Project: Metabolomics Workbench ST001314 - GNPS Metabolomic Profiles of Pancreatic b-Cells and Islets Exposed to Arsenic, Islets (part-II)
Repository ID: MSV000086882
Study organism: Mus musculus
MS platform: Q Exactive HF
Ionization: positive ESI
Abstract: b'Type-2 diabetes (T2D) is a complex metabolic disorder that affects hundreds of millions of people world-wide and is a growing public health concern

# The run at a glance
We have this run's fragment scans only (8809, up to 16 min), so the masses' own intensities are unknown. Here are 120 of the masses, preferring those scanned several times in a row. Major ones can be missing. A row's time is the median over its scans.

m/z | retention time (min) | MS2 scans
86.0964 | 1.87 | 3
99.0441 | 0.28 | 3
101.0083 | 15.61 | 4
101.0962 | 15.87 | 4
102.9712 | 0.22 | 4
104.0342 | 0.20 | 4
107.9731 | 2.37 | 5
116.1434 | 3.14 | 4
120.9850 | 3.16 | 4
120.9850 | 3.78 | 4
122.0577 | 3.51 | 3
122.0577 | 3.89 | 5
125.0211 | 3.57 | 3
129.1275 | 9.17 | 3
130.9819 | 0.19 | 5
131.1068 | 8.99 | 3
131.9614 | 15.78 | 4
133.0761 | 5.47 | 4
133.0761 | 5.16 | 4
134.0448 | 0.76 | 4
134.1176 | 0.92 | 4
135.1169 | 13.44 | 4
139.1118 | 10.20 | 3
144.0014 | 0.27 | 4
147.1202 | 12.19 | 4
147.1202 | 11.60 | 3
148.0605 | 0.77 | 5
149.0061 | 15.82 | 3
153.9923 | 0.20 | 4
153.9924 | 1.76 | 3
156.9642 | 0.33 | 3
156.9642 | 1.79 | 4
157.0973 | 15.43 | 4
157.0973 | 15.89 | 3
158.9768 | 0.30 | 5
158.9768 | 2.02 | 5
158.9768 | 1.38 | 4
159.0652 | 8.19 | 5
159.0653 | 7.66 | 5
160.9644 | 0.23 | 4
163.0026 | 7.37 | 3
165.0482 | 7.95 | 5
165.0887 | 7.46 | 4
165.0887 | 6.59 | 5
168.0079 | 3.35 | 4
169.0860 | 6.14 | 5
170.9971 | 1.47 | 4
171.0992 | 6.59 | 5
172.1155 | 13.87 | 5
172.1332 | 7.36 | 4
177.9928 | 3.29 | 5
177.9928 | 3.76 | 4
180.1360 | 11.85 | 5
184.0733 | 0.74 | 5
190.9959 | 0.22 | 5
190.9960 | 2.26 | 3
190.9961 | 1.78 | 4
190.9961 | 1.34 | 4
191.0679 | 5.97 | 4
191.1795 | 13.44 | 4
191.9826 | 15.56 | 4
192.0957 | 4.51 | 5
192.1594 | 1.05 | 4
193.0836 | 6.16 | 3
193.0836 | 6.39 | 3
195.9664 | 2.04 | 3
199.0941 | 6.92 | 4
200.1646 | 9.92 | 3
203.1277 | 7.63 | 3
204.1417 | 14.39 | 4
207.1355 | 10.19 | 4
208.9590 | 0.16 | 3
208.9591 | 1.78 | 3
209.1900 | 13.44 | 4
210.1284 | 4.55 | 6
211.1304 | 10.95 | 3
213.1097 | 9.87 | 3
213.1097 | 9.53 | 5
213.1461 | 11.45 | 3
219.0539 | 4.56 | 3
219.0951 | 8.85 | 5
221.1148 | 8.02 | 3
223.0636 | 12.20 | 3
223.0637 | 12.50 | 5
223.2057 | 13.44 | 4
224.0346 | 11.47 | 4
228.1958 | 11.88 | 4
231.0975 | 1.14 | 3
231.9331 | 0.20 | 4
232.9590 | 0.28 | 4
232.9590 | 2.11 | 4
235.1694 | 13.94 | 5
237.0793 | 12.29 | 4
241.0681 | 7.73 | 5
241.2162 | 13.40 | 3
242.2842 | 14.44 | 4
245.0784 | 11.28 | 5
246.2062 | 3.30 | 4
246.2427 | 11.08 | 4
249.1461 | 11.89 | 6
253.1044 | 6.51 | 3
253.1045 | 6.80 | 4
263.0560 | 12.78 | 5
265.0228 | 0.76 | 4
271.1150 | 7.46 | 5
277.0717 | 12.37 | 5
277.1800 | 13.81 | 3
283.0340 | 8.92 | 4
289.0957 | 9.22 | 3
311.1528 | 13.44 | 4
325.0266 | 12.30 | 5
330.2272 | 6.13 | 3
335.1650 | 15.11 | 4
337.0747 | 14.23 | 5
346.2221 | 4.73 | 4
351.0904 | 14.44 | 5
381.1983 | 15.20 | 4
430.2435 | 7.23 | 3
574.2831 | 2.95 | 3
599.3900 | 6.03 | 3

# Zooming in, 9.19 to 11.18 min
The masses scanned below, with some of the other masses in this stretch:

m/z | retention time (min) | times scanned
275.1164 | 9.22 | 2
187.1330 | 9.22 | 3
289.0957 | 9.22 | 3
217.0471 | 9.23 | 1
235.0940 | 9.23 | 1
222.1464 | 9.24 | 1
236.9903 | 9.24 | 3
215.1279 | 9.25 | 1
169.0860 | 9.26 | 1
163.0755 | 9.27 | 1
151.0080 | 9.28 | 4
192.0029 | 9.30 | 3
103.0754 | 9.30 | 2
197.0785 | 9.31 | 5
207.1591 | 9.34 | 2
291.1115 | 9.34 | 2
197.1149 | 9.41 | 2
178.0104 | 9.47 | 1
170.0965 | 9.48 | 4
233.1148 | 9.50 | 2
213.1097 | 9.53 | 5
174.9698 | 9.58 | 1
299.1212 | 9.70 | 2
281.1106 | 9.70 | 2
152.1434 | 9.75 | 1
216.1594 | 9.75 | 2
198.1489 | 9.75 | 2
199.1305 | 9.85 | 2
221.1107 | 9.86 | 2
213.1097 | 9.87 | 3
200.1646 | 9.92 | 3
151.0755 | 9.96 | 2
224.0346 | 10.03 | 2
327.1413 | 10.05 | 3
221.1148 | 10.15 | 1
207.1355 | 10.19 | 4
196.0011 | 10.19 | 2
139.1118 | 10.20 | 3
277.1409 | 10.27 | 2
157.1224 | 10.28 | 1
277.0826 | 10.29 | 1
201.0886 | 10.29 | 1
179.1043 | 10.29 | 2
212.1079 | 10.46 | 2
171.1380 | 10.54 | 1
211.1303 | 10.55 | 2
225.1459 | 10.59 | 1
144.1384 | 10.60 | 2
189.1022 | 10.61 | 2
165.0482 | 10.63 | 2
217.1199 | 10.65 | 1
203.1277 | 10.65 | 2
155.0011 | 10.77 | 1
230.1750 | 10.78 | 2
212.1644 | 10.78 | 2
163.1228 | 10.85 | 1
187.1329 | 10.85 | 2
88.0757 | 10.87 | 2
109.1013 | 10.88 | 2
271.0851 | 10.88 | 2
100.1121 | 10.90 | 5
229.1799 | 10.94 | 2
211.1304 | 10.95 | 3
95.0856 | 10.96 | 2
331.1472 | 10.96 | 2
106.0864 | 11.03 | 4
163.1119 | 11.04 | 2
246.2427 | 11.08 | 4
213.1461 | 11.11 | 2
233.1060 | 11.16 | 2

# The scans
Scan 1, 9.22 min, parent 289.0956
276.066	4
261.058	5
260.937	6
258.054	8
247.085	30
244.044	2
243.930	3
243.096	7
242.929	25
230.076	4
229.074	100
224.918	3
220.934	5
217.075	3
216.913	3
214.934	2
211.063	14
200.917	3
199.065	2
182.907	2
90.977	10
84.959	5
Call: Neutral losses: C2H2O to 247.085, C2H4O2 to 229.074. No formula scored well. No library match.

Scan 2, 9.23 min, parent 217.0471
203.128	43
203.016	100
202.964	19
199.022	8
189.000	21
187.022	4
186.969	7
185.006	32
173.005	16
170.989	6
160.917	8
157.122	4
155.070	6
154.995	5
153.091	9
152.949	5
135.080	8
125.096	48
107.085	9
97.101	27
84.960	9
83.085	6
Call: No formula scored well. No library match.

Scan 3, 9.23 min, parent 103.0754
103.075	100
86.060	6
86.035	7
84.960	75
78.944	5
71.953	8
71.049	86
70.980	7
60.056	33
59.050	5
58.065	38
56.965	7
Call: Neutral losses: CH4O to 71.049. C5H11O2+; most likely C5H10O2 as [M+H]+. No structure assigned.

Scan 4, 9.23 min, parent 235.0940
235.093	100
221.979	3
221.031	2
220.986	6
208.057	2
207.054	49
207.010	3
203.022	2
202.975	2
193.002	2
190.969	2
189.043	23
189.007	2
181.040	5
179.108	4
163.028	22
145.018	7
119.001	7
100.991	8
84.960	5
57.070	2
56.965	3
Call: Ion formula probably C11H16NaO4+. The call may need more than this one scan.

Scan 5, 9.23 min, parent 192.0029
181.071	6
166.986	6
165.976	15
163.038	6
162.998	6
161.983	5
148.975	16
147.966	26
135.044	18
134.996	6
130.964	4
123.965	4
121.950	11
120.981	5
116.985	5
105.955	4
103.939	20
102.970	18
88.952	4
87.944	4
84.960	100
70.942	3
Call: Reads as inorganic or metal-containing ion. (p = 0.80)

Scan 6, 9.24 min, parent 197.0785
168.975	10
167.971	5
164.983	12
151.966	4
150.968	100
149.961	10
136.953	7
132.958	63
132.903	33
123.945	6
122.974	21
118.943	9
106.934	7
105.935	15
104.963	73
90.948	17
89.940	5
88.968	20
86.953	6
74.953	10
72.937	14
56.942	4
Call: Reads as inorganic or metal-containing ion. (p = 0.80)

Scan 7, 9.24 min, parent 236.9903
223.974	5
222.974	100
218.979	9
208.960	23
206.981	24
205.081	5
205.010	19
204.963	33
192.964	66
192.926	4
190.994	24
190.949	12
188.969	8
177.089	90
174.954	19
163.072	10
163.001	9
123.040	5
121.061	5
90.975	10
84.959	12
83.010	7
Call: Reads as inorganic or metal-containing ion. (p = 0.80)

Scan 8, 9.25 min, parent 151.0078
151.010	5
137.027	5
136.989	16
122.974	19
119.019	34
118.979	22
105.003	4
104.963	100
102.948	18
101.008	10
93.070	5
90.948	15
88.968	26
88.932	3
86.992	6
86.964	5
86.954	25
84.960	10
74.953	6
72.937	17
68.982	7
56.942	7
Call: Reads as inorganic or metal-containing ion. (p = 0.80)

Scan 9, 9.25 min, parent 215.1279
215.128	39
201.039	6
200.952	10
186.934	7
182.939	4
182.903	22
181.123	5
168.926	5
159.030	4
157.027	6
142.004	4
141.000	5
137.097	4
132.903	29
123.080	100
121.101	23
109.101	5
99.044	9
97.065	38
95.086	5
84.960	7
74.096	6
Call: Ion formula probably C11H19O4+. A better scan would help confirm this. (p = 0.82)

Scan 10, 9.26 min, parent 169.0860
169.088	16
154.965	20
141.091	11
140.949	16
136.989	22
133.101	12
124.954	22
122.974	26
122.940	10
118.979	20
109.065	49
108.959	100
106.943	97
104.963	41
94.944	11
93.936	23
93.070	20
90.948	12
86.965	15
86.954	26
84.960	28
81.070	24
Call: Neutral losses: CO to 141.091, C2H4O2 to 109.065. C9H13O3+; most likely C9H12O3 as [M+H]+. No structure assigned. Some main peaks are unassigned, so the spectrum may be mixed.

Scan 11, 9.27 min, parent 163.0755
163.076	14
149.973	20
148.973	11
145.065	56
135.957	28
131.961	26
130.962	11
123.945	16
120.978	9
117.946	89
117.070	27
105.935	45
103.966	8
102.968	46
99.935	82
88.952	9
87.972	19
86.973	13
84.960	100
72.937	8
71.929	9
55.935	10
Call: Reads as inorganic or metal-containing ion. (p = 0.80)

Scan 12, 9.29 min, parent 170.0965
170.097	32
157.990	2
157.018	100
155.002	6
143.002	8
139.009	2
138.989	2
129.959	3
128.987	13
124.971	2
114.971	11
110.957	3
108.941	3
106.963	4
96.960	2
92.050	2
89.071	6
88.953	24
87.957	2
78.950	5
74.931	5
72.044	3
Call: Ion formula probably C12H12N+. Some main peaks are unassigned, so the spectrum may be mixed.

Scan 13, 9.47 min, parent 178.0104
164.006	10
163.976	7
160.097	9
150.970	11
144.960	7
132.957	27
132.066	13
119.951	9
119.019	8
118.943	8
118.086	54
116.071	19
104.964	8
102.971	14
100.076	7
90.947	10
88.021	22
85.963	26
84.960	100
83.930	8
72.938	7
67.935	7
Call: Reads as inorganic or metal-containing ion. (p = 0.80)

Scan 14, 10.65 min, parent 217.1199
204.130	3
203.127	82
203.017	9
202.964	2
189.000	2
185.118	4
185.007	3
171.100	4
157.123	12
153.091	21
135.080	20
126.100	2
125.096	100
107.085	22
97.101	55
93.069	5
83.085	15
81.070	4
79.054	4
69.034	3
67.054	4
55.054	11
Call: Ion formula probably C12H18NaO2+. Another ion of the same compound would help confirm this. (p = 0.74)

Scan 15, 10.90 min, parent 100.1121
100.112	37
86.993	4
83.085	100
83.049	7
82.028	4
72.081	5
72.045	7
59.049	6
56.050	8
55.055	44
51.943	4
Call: The ion is C6H14N+. (p = 1.00) Class: Organonitrogen compounds.

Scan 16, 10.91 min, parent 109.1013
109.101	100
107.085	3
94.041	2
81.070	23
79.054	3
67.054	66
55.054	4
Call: Fragments: 81.070 C6H9+, 79.054 C6H7+, 67.054 C5H7+, 55.054 C4H7+. The ion is C8H13+. (p = 1.00)

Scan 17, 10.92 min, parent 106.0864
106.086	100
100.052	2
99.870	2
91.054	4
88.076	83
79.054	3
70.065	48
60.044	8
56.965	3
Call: The ion is C4H12NO2+. (p = 1.00) Class: Organonitrogen compounds.

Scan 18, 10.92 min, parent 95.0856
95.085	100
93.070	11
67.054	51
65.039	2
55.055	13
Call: Fragment formulas: 67.054 C5H7+, 55.055 C4H7+. The ion is C7H11+. (p = 1.00)

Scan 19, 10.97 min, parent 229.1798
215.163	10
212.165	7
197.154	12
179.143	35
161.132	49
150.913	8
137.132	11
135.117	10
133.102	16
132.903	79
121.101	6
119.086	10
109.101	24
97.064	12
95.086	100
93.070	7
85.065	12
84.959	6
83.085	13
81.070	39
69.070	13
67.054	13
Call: C13H25O3+; most likely C13H24O3 as [M+H]+. No structure assigned. (p = 0.93)

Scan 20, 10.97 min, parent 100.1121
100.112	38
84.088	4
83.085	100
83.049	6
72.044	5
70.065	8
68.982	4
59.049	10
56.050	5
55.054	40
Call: Assigned product ions: 83.085 C6H11+, 55.054 C4H7+. The ion is C6H14N+. (p = 1.00) Class: Organonitrogen compounds.

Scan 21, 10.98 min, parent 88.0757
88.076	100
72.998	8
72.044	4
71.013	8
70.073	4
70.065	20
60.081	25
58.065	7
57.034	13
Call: Fragments: 70.065 C4H8N+, 60.081 C3H10N+, 57.034 C3H5O+. The ion is C4H10NO+. (p = 1.00)

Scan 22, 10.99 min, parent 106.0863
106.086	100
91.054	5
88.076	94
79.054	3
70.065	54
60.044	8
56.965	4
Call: The ion is C4H12NO2+. (p = 1.00) Class: Organonitrogen compounds.

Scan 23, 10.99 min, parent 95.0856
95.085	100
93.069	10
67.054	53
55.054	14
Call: The ion is C7H11+. (p = 0.99)

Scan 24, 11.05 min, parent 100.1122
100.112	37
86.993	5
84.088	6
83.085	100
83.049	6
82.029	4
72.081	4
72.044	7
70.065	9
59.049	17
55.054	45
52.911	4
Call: The ion is C6H14N+. (p = 1.00) Class: Organonitrogen compounds.

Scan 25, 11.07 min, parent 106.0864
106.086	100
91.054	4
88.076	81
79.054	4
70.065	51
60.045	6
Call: Assigned product ions: 88.076 C4H10NO+, 70.065 C4H8N+, 60.045 C2H6NO+. Diethanolamine, OCCNCCO; C4H11NO2, [M+H]+. No standard was run. (p = 0.92). Class: Organonitrogen compounds.
Chance of each structure for C4H11NO2 [M+H]+:
- Diethanolamine, OCCNCCO, p=92%
- other, p=8%

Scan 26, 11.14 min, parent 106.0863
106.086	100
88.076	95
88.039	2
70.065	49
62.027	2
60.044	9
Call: Diethanolamine, OCCNCCO; C4H11NO2, [M+H]+. No standard was run. (p = 0.92). Class: Organonitrogen compounds.
Chance of each structure for C4H11NO2 [M+H]+:
- Diethanolamine, OCCNCCO, p=92%
- other, p=8%

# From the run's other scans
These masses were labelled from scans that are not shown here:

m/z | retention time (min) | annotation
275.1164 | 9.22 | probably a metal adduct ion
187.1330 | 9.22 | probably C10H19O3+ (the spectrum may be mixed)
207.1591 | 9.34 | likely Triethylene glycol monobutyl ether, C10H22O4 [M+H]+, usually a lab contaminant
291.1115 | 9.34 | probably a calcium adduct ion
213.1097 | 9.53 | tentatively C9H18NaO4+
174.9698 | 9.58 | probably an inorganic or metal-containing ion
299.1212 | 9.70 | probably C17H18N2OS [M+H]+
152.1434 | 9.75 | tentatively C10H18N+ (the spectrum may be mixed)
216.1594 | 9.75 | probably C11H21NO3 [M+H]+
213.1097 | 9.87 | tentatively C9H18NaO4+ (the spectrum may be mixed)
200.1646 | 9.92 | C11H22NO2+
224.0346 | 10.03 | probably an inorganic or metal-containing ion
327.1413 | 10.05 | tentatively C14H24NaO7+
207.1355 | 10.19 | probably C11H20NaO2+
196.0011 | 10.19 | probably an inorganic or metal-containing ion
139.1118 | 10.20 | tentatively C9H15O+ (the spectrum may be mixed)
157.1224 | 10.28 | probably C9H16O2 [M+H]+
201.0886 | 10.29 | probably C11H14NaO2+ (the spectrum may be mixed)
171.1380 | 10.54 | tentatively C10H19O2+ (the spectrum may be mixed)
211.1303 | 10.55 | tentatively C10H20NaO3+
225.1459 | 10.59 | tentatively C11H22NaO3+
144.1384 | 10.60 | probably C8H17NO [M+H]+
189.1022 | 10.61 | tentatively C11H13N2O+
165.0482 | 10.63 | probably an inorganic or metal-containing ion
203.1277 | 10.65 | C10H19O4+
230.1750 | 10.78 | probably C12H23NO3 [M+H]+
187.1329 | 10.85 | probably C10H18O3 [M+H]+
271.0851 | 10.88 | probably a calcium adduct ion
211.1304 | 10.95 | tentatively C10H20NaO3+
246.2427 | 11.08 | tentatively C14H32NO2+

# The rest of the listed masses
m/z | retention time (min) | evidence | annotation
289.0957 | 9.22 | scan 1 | no label
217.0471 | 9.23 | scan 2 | no label
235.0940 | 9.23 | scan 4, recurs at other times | tentatively C11H16NaO4+ (perhaps background, or a peak's tail)
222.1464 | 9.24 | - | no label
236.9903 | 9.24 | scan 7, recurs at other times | probably an inorganic or metal-containing ion (perhaps background, or a peak's tail)
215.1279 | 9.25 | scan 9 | tentatively C11H19O4+
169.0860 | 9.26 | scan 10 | probably C9H12O3 [M+H]+ (the spectrum may be mixed)
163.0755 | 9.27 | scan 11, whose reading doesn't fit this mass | no label
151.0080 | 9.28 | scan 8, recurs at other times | probably an inorganic or metal-containing ion (perhaps background, or a peak's tail)
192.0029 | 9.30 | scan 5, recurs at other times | probably an inorganic or metal-containing ion (perhaps background, or a peak's tail)
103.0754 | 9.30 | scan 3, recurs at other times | probably C5H10O2 [M+H]+ (perhaps background, or a peak's tail)
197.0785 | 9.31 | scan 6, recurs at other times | probably an inorganic or metal-containing ion (perhaps background, or a peak's tail)
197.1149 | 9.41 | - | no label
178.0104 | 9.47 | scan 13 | probably an inorganic or metal-containing ion
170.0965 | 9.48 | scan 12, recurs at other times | tentatively C12H12N+ (the spectrum may be mixed) (perhaps background, or a peak's tail)
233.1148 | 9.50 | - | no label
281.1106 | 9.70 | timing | probably [M+H-H2O]+ of the molecule that gives 299.1212 (C17H18N2OS)
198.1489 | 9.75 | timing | probably [M+H-H2O]+ of the molecule that gives 216.1594 (C11H21NO3)
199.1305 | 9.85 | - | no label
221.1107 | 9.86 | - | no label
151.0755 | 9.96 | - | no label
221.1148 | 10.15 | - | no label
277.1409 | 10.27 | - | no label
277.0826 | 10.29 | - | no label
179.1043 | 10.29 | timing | probably [M+Na]+ of the molecule that gives 157.1224 (C9H16O2)
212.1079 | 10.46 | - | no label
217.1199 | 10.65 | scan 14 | tentatively C12H18NaO2+
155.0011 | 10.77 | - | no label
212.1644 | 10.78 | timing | probably [M+H-H2O]+ of the molecule that gives 230.1750 (C12H23NO3)
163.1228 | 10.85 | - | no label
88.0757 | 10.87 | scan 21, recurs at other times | C4H10NO+ (perhaps background, or a peak's tail)
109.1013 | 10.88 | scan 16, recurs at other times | C8H13+ (perhaps background, or a peak's tail)
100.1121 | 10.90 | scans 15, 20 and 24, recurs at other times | C6H14N+ (perhaps background, or a peak's tail)
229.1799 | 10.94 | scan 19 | probably C13H24O3 [M+H]+
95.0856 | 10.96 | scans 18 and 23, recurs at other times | C7H11+ (perhaps background, or a peak's tail)
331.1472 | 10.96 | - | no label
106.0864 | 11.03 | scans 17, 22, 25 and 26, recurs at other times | Diethanolamine, C4H11NO2 [M+H]+, usually a lab contaminant (perhaps background, or a peak's tail)
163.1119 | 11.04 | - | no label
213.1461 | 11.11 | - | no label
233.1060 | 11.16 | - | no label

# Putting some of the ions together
- At 9.70 min, 2 masses probably come from one molecule, C17H18N2OS: 299.1212 [M+H]+ and 281.1106 [M+H-H2O]+.
- At 9.75 min, 2 masses probably come from one molecule, C11H21NO3: 216.1594 [M+H]+ and 198.1489 [M+H-H2O]+.
- At 10.28 min, 2 masses probably come from one molecule, C9H16O2: 157.1224 [M+H]+ and 179.1043 [M+Na]+.
- At 10.78 min, 2 masses probably come from one molecule, C12H23NO3: 230.1750 [M+H]+ and 212.1644 [M+H-H2O]+.